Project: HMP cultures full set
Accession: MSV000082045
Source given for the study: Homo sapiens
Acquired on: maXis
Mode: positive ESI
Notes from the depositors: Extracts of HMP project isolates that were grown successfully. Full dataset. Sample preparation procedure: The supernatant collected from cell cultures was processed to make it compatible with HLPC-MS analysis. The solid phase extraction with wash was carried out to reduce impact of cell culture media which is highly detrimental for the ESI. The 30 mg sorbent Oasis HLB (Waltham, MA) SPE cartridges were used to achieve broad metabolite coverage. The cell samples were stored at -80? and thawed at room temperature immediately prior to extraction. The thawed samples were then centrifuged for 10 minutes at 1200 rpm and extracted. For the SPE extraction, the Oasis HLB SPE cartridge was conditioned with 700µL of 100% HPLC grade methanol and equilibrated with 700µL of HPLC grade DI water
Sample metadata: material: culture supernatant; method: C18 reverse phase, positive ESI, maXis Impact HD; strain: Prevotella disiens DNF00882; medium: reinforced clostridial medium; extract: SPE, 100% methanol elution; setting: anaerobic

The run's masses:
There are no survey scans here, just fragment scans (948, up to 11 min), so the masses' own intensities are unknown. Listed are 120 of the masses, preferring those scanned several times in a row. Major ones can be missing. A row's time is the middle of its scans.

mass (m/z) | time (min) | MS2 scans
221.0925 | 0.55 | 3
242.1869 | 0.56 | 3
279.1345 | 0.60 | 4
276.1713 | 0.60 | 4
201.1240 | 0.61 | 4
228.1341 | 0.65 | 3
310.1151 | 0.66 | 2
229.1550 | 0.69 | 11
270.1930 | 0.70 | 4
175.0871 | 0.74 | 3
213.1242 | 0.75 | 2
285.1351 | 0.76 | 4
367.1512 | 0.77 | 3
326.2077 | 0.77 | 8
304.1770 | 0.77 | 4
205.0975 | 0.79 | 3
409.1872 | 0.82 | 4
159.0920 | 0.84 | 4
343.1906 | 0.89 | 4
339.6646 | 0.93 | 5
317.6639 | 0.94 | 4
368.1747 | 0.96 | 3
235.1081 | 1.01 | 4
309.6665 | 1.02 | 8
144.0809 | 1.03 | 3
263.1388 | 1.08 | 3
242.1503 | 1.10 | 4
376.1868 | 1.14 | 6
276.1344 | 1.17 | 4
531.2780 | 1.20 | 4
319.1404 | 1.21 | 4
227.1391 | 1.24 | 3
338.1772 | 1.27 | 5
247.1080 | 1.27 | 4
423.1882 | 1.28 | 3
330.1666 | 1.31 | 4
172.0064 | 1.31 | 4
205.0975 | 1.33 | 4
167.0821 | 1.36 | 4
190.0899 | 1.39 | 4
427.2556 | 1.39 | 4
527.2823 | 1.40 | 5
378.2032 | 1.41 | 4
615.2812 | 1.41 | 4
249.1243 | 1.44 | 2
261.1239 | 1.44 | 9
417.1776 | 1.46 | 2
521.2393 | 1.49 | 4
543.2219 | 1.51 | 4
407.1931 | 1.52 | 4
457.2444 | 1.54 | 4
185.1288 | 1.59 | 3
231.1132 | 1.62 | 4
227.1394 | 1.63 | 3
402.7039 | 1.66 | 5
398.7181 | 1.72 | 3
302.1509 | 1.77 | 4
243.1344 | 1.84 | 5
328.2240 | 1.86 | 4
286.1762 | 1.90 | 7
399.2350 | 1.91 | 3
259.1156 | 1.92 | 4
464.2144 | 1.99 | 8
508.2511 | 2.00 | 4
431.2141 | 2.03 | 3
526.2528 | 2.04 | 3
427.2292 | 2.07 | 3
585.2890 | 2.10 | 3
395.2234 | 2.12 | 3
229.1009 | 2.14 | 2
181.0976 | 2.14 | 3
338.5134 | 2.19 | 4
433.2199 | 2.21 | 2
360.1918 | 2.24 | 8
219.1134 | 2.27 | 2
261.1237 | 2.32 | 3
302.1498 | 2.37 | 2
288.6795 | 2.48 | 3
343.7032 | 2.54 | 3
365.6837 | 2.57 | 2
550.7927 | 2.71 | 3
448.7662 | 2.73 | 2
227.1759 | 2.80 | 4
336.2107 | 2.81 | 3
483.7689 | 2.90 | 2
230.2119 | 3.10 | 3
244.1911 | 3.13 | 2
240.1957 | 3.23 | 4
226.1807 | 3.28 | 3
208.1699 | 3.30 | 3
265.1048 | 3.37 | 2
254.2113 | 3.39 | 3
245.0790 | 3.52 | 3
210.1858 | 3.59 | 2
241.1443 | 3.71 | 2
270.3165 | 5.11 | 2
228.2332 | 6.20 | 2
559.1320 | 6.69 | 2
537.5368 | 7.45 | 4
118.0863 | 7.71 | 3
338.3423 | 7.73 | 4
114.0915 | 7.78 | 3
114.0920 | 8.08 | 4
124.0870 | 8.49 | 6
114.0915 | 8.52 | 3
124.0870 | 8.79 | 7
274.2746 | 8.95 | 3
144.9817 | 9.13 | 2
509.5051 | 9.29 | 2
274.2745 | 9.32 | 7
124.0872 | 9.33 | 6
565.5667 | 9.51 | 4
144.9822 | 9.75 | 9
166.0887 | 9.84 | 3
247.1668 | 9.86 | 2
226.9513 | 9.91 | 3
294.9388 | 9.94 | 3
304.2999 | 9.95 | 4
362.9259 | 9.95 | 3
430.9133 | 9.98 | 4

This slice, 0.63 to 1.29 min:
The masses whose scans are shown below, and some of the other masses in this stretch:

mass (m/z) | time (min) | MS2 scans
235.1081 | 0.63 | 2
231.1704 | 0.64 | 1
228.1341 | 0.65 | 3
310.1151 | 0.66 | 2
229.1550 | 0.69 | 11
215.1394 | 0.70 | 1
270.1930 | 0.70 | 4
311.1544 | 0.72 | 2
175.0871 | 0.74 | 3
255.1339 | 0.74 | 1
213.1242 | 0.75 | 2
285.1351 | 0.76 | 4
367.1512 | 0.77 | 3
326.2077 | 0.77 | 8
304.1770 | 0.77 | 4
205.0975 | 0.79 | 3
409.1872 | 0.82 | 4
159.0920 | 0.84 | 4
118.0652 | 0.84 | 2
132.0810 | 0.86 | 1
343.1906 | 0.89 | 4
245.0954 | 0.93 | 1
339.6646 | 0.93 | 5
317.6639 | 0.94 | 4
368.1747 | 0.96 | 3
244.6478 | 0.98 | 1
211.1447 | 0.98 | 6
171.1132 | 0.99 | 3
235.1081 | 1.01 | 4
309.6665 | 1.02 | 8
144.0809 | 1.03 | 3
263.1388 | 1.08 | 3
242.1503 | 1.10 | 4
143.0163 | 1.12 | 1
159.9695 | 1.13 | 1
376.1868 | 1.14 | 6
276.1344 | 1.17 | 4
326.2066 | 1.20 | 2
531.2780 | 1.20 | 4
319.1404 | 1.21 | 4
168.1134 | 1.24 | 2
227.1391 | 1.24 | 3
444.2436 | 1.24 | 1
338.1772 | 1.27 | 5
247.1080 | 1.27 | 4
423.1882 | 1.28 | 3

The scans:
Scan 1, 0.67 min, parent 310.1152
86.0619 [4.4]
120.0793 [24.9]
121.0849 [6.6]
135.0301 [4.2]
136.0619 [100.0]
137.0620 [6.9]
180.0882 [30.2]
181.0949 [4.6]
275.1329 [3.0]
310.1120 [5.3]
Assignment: Ion formula probably C12H16N5O5+.
Candidates for C12H15N5O5 [M+H]+, with the chance of each:
  CC(=O)OCC1OC(n2cnc3c(N)ncnc32)C(O)C1O 10%
  CC(=O)Nc1ncnc2c1ncn2C1OC(CO)C(O)C1O 3%
  none of these 87%
Annotated peaks:
  310.1120 C12H16N5O5+ (precursor)
  180.0882 C7H10N5O+
  136.0619 C5H6N5+
  135.0301 C5H3N4O+

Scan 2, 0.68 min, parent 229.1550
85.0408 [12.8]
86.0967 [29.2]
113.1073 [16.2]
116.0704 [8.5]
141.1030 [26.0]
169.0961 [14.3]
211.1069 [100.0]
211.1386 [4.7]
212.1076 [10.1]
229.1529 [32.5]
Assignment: C11H21N2O3+; most likely C11H20N2O3 as [M+H]+. No structure assigned.

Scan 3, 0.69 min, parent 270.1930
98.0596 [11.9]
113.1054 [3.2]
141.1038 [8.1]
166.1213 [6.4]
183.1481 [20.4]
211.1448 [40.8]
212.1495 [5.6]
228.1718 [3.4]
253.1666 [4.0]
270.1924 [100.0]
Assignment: [M+H]+ of C12H23N5O2; a weak lead is cyclo(L-Leu-Arg), CC(C)CC1NC(=O)C(CCCNC(=N)N)NC1=O or something close to it. Likely class: Carboxylic acids and derivatives.
Candidates for C12H23N5O2 [M+H]+, with the chance of each:
  cyclo(L-Leu-Arg), CC(C)CC1NC(=O)C(CCCNC(=N)N)NC1=O 44%
  CCC(C)C1NC(=O)C(CCCNC(=N)N)NC1=O (in silico) 7%
  none of these 49%
Annotated peaks:
  270.1924 C12H24N5O2+ (precursor)
  253.1666 C12H21N4O2+ (NH3 lost)
  228.1718 C11H22N3O2+ (CH2N2 lost)
  211.1448 C11H19N2O2+ (CH5N3 lost)
  183.1481 C10H19N2O+ (C2H5N3O lost)
  98.0596 C5H8NO+

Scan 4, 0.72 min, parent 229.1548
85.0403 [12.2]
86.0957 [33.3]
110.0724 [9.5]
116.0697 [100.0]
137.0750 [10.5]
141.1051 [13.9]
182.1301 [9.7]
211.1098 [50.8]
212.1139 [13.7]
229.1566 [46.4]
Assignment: Ion formula probably C11H21N2O3+.
Candidates for C11H20N2O3 [M+H]+, with the chance of each:
  H-Ile-Pro-OH, CCC(C)C(N)C(=O)N1CCCC1C(=O)O 13%
  none of these 87%
Annotated peaks:
  229.1566 C11H21N2O3+ (precursor)
  116.0697 C5H10NO2+
  86.0957 C5H12N+
  85.0403 C3H5N2O+

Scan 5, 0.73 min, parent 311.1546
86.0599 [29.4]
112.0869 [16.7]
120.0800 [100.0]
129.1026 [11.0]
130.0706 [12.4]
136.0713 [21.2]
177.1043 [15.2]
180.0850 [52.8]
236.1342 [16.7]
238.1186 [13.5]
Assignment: Small ions: 86.0599 C4H8NO+. No formula scored well. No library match.

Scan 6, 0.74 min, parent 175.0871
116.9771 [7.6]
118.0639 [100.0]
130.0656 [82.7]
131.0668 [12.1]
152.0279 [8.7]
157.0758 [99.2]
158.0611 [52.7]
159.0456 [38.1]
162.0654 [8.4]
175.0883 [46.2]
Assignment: C10H11N2O+; most likely C10H10N2O as [M+H]+. No structure assigned. A better scan would help confirm this.
Candidates for C10H10N2O [M+H]+, with the chance of each:
  2-amino-1-(1H-indol-3-yl)ethanone, NCC(=O)c1c[nH]c2ccccc12 31%
  none of these 69%
Annotated peaks:
  175.0883 C10H11N2O+ (precursor)
  158.0611 C10H8NO+ (NH3 lost)
  157.0758 C10H9N2+ (H2O lost)
  130.0656 C9H8N+ (CH3NO lost)
  118.0639 C8H8N+ (C2H3NO lost)

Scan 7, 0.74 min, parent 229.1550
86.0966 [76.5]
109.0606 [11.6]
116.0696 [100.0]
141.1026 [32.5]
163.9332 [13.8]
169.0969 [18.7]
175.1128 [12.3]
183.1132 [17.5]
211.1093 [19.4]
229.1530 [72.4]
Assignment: C11H21N2O3+; most likely C11H20N2O3 as [M+H]+. No structure assigned.
Candidates for C11H20N2O3 [M+H]+, with the chance of each:
  H-Ile-Pro-OH, CCC(C)C(N)C(=O)N1CCCC1C(=O)O 6%
  Leucylproline, CC(C)CC(N)C(=O)N1CCCC1C(=O)O 4%
  none of these 90%
Annotated peaks:
  229.1530 C11H21N2O3+ (precursor)
  183.1132 C9H15N2O2+ (C2H6O lost)
  169.0969 C8H13N2O2+ (C3H8O lost)
  141.1026 C7H13N2O+ (C4H8O2 lost)
  116.0696 C5H10NO2+
  109.0606 C2H9N2O3+
  86.0966 C5H12N+

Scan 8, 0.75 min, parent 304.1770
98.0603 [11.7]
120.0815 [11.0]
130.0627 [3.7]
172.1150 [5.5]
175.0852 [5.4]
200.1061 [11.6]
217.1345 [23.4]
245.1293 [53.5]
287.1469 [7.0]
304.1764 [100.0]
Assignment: [M+H]+ of C15H21N5O2; probably N=C(N)NCCCC1NC(=O)C(Cc2ccccc2)NC1=O or a near isomer. Likely class: Carboxylic acids and derivatives.
Annotated peaks:
  304.1764 C15H22N5O2+ (precursor)
  245.1293 C14H17N2O2+ (CH5N3 lost)
  217.1345 C13H17N2O+ (C2H5N3O lost)
  200.1061 C13H14NO+
  98.0603 C5H8NO+

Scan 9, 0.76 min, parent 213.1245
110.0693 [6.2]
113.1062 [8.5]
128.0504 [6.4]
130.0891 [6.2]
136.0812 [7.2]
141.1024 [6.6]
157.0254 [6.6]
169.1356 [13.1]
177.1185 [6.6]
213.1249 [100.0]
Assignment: Ion formula probably C10H17N2O3+. A better scan would help confirm this.

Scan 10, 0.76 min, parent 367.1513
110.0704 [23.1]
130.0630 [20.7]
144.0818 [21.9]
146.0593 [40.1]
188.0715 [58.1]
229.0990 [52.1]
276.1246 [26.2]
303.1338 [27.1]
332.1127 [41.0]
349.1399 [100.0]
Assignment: [M+H]+ of C17H22N2O7; probably 1-beta-D-Glucopyranosyl-L-tryptophan, NC(Cc1cn(C2OC(CO)C(O)C(O)C2O)c2ccccc12)C(=O)O or a near isomer.
Candidates for C17H22N2O7 [M+H]+, with the chance of each:
  1-beta-D-Glucopyranosyl-L-tryptophan, NC(Cc1cn(C2OC(CO)C(O)C(O)C2O)c2ccccc12)C(=O)O 18%
  Tryptophan 2-C-mannoside, NC(Cc1c(C2OC(CO)C(O)C(O)C2O)[nH]c2ccccc12)C(=O)O 11%
  none of these 71%
Annotated peaks:
  349.1399 C17H21N2O6+ (H2O lost)
  332.1127 C17H18NO6+ (H2O + NH3 lost)
  303.1338 C16H19N2O4+ (CH2O2 + H2O lost)
  276.1246 C15H18NO4+ (C2H5NO3 lost)
  188.0715 C11H10NO2+
  146.0593 C9H8NO+
  144.0818 C10H10N+

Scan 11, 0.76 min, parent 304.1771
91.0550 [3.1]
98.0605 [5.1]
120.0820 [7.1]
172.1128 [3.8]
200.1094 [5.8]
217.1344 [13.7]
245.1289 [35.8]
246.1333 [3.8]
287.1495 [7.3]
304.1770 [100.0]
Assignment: [M+H]+ of C15H21N5O2; probably N=C(N)NCCCC1NC(=O)C(Cc2ccccc2)NC1=O or a near isomer.
Annotated peaks:
  304.1770 C15H22N5O2+ (precursor)
  287.1495 C15H19N4O2+ (NH3 lost)
  245.1289 C14H17N2O2+ (CH5N3 lost)
  217.1344 C13H17N2O+ (C2H5N3O lost)
  172.1128 C12H14N+
  98.0605 C5H8NO+
  91.0550 C7H7+

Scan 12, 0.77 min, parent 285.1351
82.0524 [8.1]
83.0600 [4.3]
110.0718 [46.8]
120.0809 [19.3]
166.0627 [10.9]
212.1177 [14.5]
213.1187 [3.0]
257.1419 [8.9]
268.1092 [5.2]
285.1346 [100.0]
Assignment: [M+H]+ of C15H16N4O2; a weak lead is CYCLO(-HIS-PHE), O=C1NC(Cc2cnc[nH]2)C(=O)NC1Cc1ccccc1 or something close to it.
Annotated peaks:
  285.1346 C15H17N4O2+ (precursor)
  268.1092 C15H14N3O2+ (NH3 lost)
  212.1177 C13H14N3+ (C2H3NO2 lost)
  110.0718 C5H8N3+
  83.0600 C4H7N2+

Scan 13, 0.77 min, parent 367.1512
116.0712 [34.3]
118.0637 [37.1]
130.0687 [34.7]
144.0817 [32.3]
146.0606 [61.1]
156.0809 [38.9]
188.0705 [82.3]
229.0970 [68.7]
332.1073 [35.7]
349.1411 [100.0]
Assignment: [M+H]+ of C17H22N2O7; a weak lead is 1-beta-D-Glucopyranosyl-L-tryptophan, NC(Cc1cn(C2OC(CO)C(O)C(O)C2O)c2ccccc12)C(=O)O or something close to it.
Candidates for C17H22N2O7 [M+H]+, with the chance of each:
  1-beta-D-Glucopyranosyl-L-tryptophan, NC(Cc1cn(C2OC(CO)C(O)C(O)C2O)c2ccccc12)C(=O)O 16%
  Tryptophan 2-C-mannoside, NC(Cc1c(C2OC(CO)C(O)C(O)C2O)[nH]c2ccccc12)C(=O)O 4%
  none of these 80%
Annotated peaks:
  349.1411 C17H21N2O6+ (H2O lost)
  229.0970 C13H13N2O2+
  188.0705 C11H10NO2+
  156.0809 C11H10N+
  146.0606 C9H8NO+
  144.0817 C10H10N+
  116.0712 C5H10NO2+

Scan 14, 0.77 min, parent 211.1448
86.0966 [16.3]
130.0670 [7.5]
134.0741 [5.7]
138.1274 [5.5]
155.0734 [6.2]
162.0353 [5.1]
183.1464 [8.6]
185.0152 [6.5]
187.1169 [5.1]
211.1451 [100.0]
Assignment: The ion is C11H19N2O2+. A better scan would help confirm this.

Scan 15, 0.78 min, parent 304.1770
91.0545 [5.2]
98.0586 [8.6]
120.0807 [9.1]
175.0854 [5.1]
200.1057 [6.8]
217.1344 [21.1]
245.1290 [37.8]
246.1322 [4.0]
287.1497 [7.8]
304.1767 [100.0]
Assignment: [M+H]+ of C15H21N5O2; probably N=C(N)NCCCC1NC(=O)C(Cc2ccccc2)NC1=O or a near isomer.
Annotated peaks:
  304.1767 C15H22N5O2+ (precursor)
  287.1497 C15H19N4O2+ (NH3 lost)
  245.1290 C14H17N2O2+ (CH5N3 lost)
  217.1344 C13H17N2O+ (C2H5N3O lost)
  91.0545 C7H7+

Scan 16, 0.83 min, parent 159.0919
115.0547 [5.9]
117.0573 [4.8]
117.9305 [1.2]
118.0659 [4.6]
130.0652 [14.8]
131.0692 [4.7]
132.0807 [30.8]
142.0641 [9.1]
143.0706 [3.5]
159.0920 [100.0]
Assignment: C10H11N2+; most likely C10H10N2 as [M+H]+. No structure assigned.
Candidates for C10H10N2 [M+H]+, with the chance of each:
  1,2,3,4-tetrahydropyrrolo[2,3-b]indole, c1ccc2c3c([nH]c2c1)NCC3 15%
  none of these 85%
Annotated peaks:
  159.0920 C10H11N2+ (precursor)
  142.0641 C10H8N+ (NH3 lost)
  132.0807 C9H10N+ (HCN lost)
  130.0652 C9H8N+ (CH3N lost)
  118.0659 C8H8N+ (C2H3N lost)
  117.0573 C8H7N+•
  115.0547 C9H7+ (CH4N2 lost)

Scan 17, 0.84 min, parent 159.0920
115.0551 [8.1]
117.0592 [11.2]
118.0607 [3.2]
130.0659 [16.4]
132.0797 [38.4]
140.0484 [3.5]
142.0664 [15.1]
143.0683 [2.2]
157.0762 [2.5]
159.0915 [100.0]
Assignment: The ion is C10H11N2+. A better scan would help confirm this.
Candidates, with the chance of each:
  1,2,3,4-tetrahydropyrrolo[2,3-b]indole, c1ccc2c3c([nH]c2c1)NCC3 as [M+H]+ 17%
  2-amino-1-(1H-indol-3-yl)ethanol, NCC(O)c1c[nH]c2ccccc12 as [M+H-H2O]+ 3%
  none of these 80%
Annotated peaks:
  159.0915 C10H11N2+ (precursor)
  132.0797 C9H10N+ (HCN lost)
  130.0659 C9H8N+ (CH3N lost)
  115.0551 C9H7+ (CH4N2 lost)

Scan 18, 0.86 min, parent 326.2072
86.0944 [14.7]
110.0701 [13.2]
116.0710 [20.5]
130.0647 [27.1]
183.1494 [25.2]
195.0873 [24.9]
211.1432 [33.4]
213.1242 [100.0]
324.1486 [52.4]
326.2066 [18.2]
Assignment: C16H28N3O4+; most likely C16H27N3O4 as [M+H]+. No structure assigned.
Candidates for C16H27N3O4 [M+H]+, with the chance of each:
  Ile-Pro-Pro, CCC(C)C(N)C(=O)N1CCCC1C(=O)N1CCCC1C(=O)O 37%
  Leu-Pro-Pro, CC(C)CC(N)C(=O)N1CCCC1C(=O)N1CCCC1C(=O)O 29%
  none of these 34%
Annotated peaks:
  326.2066 C16H28N3O4+ (precursor)
  213.1242 C10H17N2O3+
  211.1432 C11H19N2O2+
  183.1494 C10H19N2O+
  130.0647 C9H8N+
  116.0710 C5H10NO2+
  110.0701 C5H8N3+

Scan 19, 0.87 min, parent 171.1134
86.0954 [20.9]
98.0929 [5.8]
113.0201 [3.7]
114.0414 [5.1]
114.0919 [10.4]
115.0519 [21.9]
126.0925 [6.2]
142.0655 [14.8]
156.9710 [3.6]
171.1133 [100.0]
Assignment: The ion is C8H15N2O2+. A better scan would help confirm this.

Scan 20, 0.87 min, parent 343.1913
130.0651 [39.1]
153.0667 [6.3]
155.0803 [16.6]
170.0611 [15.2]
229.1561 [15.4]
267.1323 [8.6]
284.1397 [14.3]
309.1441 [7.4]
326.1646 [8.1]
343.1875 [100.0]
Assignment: Neutral losses: NH3 to 326.1646. Small ions: 130.0651 C9H8N+. Often a marker: 130.0651 (indole methylene); isomers are possible. No formula scored well. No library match.

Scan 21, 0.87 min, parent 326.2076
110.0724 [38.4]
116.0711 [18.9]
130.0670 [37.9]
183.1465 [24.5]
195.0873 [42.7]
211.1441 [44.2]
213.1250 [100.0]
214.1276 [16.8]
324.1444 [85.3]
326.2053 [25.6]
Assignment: Ion formula probably C16H28N3O4+.
Candidates for C16H27N3O4 [M+H]+, with the chance of each:
  Ile-Pro-Pro, CCC(C)C(N)C(=O)N1CCCC1C(=O)N1CCCC1C(=O)O 38%
  Leu-Pro-Pro, CC(C)CC(N)C(=O)N1CCCC1C(=O)N1CCCC1C(=O)O 8%
  none of these 54%
Annotated peaks:
  326.2053 C16H28N3O4+ (precursor)
  213.1250 C13H15N3+•
  211.1441 C11H19N2O2+
  116.0711 C5H10NO2+

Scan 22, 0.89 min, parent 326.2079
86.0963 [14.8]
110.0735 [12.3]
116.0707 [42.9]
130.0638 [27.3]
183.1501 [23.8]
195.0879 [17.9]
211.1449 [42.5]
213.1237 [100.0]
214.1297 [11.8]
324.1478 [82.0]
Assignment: C16H28N3O4+; most likely C16H27N3O4 as [M+H]+. No structure assigned.
Candidates for C16H27N3O4 [M+H]+, with the chance of each:
  Ile-Pro-Pro, CCC(C)C(N)C(=O)N1CCCC1C(=O)N1CCCC1C(=O)O 37%
  Leu-Pro-Pro, CC(C)CC(N)C(=O)N1CCCC1C(=O)N1CCCC1C(=O)O 30%
  Pro-Leu-Pro, CC(C)CC(NC(=O)C1CCCN1)C(=O)N1CCCC1C(=O)O 3%
  none of these 30%
Annotated peaks:
  213.1237 C10H17N2O3+
  211.1449 C11H19N2O2+
  195.0879 C10H13NO3+•
  183.1501 C10H19N2O+
  130.0638 C9H8N+
  116.0707 C5H10NO2+
  86.0963 C5H12N+

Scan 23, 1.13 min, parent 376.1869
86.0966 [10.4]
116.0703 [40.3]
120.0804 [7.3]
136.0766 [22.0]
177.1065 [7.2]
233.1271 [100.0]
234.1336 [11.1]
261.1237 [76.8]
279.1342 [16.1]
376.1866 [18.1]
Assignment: [M+H]+ of C19H25N3O5; probably Pro-Tyr-Pro, O=C(NC(Cc1ccc(O)cc1)C(=O)N1CCCC1C(=O)O)C1CCCN1 or a near isomer.
Annotated peaks:
  376.1866 C19H26N3O5+ (precursor)
  279.1342 C14H19N2O4+ (C5H7NO lost)
  261.1237 C14H17N2O3+
  234.1336 C10H20NO5+
  233.1271 C13H17N2O2+
  136.0766 C8H10NO+
  116.0703 C5H10NO2+
  86.0966 C5H12N+

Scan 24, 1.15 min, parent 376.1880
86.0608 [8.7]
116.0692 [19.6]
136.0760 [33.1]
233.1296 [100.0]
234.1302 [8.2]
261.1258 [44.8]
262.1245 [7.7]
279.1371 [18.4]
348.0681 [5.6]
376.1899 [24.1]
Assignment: [M+H]+ of C19H25N3O5; probably Pro-Tyr-Pro, O=C(NC(Cc1ccc(O)cc1)C(=O)N1CCCC1C(=O)O)C1CCCN1 or a near isomer.
Annotated peaks:
  376.1899 C19H26N3O5+ (precursor)
  279.1371 C17H17N3O+•
  262.1245 C18H16NO+
  261.1258 C17H15N3+•
  233.1296 C13H17N2O2+
  136.0760 C8H10NO+
  86.0608 C4H8NO+

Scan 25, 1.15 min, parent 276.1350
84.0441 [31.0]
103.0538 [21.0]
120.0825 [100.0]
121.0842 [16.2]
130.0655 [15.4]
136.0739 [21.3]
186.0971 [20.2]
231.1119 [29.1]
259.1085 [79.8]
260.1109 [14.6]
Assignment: The ion is C14H18N3O3+.
Annotated peaks:
  259.1085 C14H15N2O3+ (NH3 lost)
  231.1119 C13H15N2O2+ (CH3NO lost)
  130.0655 C9H8N+
  103.0538 C8H7+
  84.0441 C4H6NO+

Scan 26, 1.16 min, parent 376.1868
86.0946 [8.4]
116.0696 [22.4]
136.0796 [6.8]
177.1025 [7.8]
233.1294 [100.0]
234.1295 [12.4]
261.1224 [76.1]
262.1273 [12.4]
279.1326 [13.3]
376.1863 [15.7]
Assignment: [M+H]+ of C19H25N3O5; probably Pro-Tyr-Pro, O=C(NC(Cc1ccc(O)cc1)C(=O)N1CCCC1C(=O)O)C1CCCN1 or a near isomer.
Annotated peaks:
  376.1863 C19H26N3O5+ (precursor)
  279.1326 C14H19N2O4+ (C5H7NO lost)
  261.1224 C14H17N2O3+
  233.1294 C13H17N2O2+
  177.1025 C10H13N2O+
  116.0696 C5H10NO2+

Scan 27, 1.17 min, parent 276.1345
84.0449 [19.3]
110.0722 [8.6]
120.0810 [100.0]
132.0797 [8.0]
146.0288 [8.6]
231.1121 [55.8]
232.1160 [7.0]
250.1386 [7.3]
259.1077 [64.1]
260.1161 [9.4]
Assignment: [M+H]+ of C14H17N3O3; probably Cyclo(S-Phe-S-Gln), NC(=O)CCC1NC(=O)C(Cc2ccccc2)NC1=O or a near isomer.
Annotated peaks:
  259.1077 C14H15N2O3+ (NH3 lost)
  231.1121 C13H15N2O2+ (CH3NO lost)
  132.0797 C9H10N+
  110.0722 C5H8N3+
  84.0449 C4H6NO+

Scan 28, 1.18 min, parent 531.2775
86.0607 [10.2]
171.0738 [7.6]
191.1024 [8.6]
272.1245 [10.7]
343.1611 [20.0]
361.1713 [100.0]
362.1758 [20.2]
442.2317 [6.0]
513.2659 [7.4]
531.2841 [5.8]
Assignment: C22H39N6O9+; most likely C22H38N6O9 as [M+H]+. No structure assigned.
Annotated peaks:
  513.2659 C22H37N6O8+ (H2O lost)
  361.1713 C14H25N4O7+
  343.1611 C14H23N4O6+
  272.1245 C11H18N3O5+
  86.0607 C4H8NO+

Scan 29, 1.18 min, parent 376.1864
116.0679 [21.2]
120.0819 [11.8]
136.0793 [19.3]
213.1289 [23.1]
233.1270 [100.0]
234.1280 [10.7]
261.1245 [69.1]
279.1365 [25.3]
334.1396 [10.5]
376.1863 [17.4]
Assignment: Ion formula probably C19H26N3O5+.
Candidates for C19H25N3O5 [M+H]+, with the chance of each:
  Tyr-Pro-Pro, NC(Cc1ccc(O)cc1)C(=O)N1CCCC1C(=O)N1CCCC1C(=O)O 19%
  Pro-Tyr-Pro, O=C(NC(Cc1ccc(O)cc1)C(=O)N1CCCC1C(=O)O)C1CCCN1 14%
  none of these 67%
Annotated peaks:
  376.1863 C19H26N3O5+ (precursor)
  334.1396 C16H20N3O5+ (C3H6 lost)
  279.1365 C17H17N3O+•
  261.1245 C14H17N2O3+
  233.1270 C13H17N2O2+
  213.1289 C15H17O+

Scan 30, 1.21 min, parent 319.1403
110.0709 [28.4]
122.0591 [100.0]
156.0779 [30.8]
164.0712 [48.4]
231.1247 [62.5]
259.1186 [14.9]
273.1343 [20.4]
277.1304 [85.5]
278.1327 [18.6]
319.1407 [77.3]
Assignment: C15H19N4O4+; most likely C15H18N4O4 as [M+H]+. No structure assigned.
Candidates for C15H18N4O4 [M+H]+, with the chance of each:
  CC(=O)c1cccn1CCC(=O)NC(Cc1cnc[nH]1)C(=O)O (in silico) 17%
  none of these 83%
Annotated peaks:
  319.1407 C15H19N4O4+ (precursor)
  277.1304 C13H17N4O3+ (C2H2O lost)
  273.1343 C14H17N4O2+ (CH2O2 lost)
  259.1186 C13H15N4O2+ (C2H4O2 lost)
  231.1247 C12H15N4O+ (C3H4O3 lost)
  164.0712 C9H10NO2+
  122.0591 C7H8NO+
  110.0709 C5H8N3+

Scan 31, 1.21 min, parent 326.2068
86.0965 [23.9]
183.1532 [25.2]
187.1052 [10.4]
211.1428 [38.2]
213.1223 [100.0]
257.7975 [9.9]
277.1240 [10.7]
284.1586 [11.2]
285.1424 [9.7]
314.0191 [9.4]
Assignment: C16H28N3O4+; most likely C16H27N3O4 as [M+H]+. No structure assigned.
Candidates for C16H27N3O4 [M+H]+, with the chance of each:
  Ile-Pro-Pro, CCC(C)C(N)C(=O)N1CCCC1C(=O)N1CCCC1C(=O)O 37%
  Leu-Pro-Pro, CC(C)CC(N)C(=O)N1CCCC1C(=O)N1CCCC1C(=O)O 28%
  none of these 35%
Annotated peaks:
  284.1586 C13H22N3O4+ (C3H6 lost)
  213.1223 C10H17N2O3+
  211.1428 C11H19N2O2+
  86.0965 C5H12N+

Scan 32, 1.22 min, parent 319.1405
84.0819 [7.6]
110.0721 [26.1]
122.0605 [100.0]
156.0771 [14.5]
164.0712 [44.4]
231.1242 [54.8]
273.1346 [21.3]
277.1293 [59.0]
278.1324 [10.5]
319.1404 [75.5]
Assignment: C15H19N4O4+; most likely C15H18N4O4 as [M+H]+. No structure assigned.
Candidates for C15H18N4O4 [M+H]+, with the chance of each:
  CC(=O)c1cccn1CCC(=O)NC(Cc1cnc[nH]1)C(=O)O (in silico) 17%
  none of these 83%
Annotated peaks:
  319.1404 C15H19N4O4+ (precursor)
  277.1293 C13H17N4O3+ (C2H2O lost)
  273.1346 C14H17N4O2+ (CH2O2 lost)
  231.1242 C12H15N4O+ (C3H4O3 lost)
  164.0712 C9H10NO2+
  156.0771 C6H10N3O2+
  122.0605 C7H8NO+
  110.0721 C5H8N3+
  84.0819 C5H10N+

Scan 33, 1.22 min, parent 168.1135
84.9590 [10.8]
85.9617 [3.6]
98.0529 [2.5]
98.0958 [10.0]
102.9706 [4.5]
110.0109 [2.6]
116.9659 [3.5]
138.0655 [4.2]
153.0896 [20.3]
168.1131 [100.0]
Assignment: C8H14N3O+; most likely C8H13N3O as [M+H]+. No structure assigned. A better scan would help confirm this.
Annotated peaks:
  168.1131 C8H14N3O+ (precursor)
  153.0896 C7H11N3O+•
  138.0655 C6H8N3O+ (C2H6 lost)
  98.0958 C6H12N+ (C2H2N2O lost)

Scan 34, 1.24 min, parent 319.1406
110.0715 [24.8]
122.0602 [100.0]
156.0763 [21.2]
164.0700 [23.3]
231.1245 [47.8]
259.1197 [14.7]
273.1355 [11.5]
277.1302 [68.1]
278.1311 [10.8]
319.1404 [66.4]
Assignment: C15H19N4O4+; most likely C15H18N4O4 as [M+H]+. No structure assigned.
Candidates for C15H18N4O4 [M+H]+, with the chance of each:
  CC(=O)c1cccn1CCC(=O)NC(Cc1cnc[nH]1)C(=O)O (in silico) 17%
  none of these 83%
Annotated peaks:
  319.1404 C15H19N4O4+ (precursor)
  277.1302 C13H17N4O3+ (C2H2O lost)
  273.1355 C14H17N4O2+ (CH2O2 lost)
  259.1197 C13H15N4O2+ (C2H4O2 lost)
  231.1245 C12H15N4O+ (C3H4O3 lost)
  164.0700 C9H10NO2+
  156.0763 C6H10N3O2+
  122.0602 C7H8NO+
  110.0715 C5H8N3+

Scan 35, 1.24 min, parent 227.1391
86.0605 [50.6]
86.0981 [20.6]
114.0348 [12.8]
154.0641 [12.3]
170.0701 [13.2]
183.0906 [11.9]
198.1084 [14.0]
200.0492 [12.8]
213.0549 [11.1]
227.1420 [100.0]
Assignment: Small ions: 86.0605 C4H8NO+. No formula scored well. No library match.

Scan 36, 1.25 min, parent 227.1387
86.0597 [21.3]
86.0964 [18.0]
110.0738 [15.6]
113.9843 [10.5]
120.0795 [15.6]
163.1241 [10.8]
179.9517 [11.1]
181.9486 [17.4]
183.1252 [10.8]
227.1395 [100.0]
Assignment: Ion formula probably C11H19N2O3+.

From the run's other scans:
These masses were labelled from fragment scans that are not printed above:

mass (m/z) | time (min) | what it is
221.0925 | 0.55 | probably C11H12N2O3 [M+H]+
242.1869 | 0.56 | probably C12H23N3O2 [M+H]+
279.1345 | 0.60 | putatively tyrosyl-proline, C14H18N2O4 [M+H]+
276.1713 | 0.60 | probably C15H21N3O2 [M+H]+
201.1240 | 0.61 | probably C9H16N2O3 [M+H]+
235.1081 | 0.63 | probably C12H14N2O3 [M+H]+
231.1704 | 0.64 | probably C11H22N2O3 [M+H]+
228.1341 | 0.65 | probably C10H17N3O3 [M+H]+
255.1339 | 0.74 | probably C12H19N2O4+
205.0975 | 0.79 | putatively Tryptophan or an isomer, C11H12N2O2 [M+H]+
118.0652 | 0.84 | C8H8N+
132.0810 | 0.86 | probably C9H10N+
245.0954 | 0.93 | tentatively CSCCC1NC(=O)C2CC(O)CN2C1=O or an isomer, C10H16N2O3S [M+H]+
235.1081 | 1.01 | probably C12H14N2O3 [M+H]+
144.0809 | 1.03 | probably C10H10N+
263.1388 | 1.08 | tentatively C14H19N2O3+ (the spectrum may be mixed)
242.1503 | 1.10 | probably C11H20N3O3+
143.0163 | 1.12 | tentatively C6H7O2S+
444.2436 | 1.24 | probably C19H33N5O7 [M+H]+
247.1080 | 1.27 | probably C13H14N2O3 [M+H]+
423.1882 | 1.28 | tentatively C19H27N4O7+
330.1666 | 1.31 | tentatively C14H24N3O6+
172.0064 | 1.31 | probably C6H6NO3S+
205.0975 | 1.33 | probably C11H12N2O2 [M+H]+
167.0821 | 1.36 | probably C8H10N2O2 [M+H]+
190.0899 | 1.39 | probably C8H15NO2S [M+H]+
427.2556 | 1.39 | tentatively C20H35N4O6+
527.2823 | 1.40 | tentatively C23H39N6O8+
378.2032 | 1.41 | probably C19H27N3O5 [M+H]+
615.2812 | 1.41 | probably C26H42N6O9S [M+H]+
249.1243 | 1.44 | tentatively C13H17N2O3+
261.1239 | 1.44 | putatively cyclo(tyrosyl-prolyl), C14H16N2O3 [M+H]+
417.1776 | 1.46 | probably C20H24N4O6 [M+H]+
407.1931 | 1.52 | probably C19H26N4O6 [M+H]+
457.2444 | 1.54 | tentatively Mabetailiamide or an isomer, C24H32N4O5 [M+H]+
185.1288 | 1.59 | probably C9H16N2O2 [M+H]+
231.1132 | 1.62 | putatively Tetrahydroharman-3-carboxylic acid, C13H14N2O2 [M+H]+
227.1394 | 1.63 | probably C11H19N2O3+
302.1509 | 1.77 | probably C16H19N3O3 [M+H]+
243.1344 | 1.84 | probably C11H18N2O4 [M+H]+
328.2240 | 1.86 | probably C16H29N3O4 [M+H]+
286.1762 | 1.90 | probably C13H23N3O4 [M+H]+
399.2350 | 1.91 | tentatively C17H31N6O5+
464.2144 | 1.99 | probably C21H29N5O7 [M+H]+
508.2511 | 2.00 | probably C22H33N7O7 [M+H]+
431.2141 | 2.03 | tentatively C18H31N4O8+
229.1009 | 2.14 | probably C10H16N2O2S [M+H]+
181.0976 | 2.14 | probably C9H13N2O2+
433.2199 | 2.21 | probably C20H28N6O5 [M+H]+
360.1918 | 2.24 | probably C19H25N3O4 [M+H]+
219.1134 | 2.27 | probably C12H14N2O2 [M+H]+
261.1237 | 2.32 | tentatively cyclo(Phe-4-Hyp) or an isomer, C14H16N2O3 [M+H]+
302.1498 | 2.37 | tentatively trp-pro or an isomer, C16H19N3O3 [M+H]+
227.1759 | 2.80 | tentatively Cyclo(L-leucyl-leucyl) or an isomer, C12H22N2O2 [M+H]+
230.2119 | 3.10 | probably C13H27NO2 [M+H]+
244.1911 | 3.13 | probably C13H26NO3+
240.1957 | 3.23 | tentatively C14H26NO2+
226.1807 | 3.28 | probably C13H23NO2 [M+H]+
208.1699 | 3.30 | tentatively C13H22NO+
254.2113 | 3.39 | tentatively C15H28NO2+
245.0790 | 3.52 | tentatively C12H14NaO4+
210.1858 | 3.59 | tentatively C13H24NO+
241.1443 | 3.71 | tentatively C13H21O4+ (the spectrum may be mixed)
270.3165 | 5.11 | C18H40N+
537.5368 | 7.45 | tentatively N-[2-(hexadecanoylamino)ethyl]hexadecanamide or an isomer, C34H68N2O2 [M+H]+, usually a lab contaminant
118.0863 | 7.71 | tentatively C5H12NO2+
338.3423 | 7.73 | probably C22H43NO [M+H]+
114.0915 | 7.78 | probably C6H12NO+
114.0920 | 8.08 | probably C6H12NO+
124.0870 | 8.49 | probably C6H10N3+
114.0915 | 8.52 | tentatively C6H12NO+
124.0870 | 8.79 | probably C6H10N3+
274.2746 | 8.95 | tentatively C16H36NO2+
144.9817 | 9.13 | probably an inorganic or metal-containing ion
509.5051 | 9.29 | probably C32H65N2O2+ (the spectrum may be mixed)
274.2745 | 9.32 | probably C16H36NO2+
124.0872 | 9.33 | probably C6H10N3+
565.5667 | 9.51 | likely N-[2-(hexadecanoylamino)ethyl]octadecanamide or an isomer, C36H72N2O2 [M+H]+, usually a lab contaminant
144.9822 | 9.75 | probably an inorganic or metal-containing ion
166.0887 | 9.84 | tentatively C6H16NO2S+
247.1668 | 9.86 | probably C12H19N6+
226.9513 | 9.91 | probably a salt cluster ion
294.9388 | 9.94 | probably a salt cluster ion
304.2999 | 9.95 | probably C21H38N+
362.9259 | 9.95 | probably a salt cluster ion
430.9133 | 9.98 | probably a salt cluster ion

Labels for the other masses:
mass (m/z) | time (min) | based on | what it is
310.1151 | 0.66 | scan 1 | tentatively C12H16N5O5+
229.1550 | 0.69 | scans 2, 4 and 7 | probably C11H20N2O3 [M+H]+
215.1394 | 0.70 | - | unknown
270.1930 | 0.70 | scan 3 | tentatively cyclo(L-Leu-Arg) or an isomer, C12H23N5O2 [M+H]+
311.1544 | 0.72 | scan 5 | unknown
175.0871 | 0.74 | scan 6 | probably C10H10N2O [M+H]+
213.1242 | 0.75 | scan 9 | tentatively C10H17N2O3+
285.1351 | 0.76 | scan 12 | tentatively CYCLO(-HIS-PHE) or an isomer, C15H16N4O2 [M+H]+
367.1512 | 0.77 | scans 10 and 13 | likely 1-beta-D-Glucopyranosyl-L-tryptophan or an isomer, C17H22N2O7 [M+H]+
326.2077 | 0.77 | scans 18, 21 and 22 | probably C16H27N3O4 [M+H]+
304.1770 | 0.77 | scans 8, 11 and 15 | likely N=C(N)NCCCC1NC(=O)C(Cc2ccccc2)NC1=O or an isomer, C15H21N5O2 [M+H]+
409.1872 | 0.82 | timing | probably [2M+H]+ of the molecule that gives 205.0975 (putatively Tryptophan or an isomer)
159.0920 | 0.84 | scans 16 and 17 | probably C10H10N2 [M+H]+
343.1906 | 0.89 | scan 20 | unknown
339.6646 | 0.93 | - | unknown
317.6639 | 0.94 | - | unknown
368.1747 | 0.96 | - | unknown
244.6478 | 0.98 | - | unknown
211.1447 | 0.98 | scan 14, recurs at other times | probably C11H19N2O2+ (perhaps background, or a peak's tail)
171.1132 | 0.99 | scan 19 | probably C8H15N2O2+
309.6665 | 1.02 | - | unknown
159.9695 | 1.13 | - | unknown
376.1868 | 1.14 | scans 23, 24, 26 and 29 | likely Pro-Tyr-Pro or an isomer, C19H25N3O5 [M+H]+
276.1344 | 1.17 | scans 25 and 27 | likely Cyclo(S-Phe-S-Gln) or an isomer, C14H17N3O3 [M+H]+
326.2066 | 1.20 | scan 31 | probably C16H27N3O4 [M+H]+
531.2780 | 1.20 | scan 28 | probably C22H38N6O9 [M+H]+
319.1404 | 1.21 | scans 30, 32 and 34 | probably C15H18N4O4 [M+H]+
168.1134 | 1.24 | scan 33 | probably C8H13N3O [M+H]+
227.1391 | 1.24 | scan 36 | tentatively C11H19N2O3+
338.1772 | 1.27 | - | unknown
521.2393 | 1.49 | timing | probably [2M+H]+ of the molecule that gives 261.1239 (putatively cyclo(tyrosyl-prolyl))
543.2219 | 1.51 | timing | probably [2M+Na]+ of the molecule that gives 261.1239 (putatively cyclo(tyrosyl-prolyl))
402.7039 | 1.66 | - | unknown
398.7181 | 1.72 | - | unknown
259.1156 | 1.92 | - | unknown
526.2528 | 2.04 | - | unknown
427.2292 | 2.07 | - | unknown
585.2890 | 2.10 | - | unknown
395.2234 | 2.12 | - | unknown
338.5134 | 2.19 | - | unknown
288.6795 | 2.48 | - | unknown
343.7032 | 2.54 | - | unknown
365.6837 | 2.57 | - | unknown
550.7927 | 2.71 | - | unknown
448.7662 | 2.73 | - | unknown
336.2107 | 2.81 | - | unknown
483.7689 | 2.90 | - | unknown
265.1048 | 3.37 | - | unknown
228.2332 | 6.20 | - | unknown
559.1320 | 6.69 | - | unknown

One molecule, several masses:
- At 0.79 min, 2 masses probably come from one molecule, putatively Tryptophan or an isomer (C11H12N2O2): 205.0975 [M+H]+ and 409.1872 [2M+H]+.
- At 1.44 min, 3 masses probably come from one molecule, putatively cyclo(tyrosyl-prolyl) (C14H16N2O3): 261.1239 [M+H]+, 521.2393 [2M+H]+ and 543.2219 [2M+Na]+.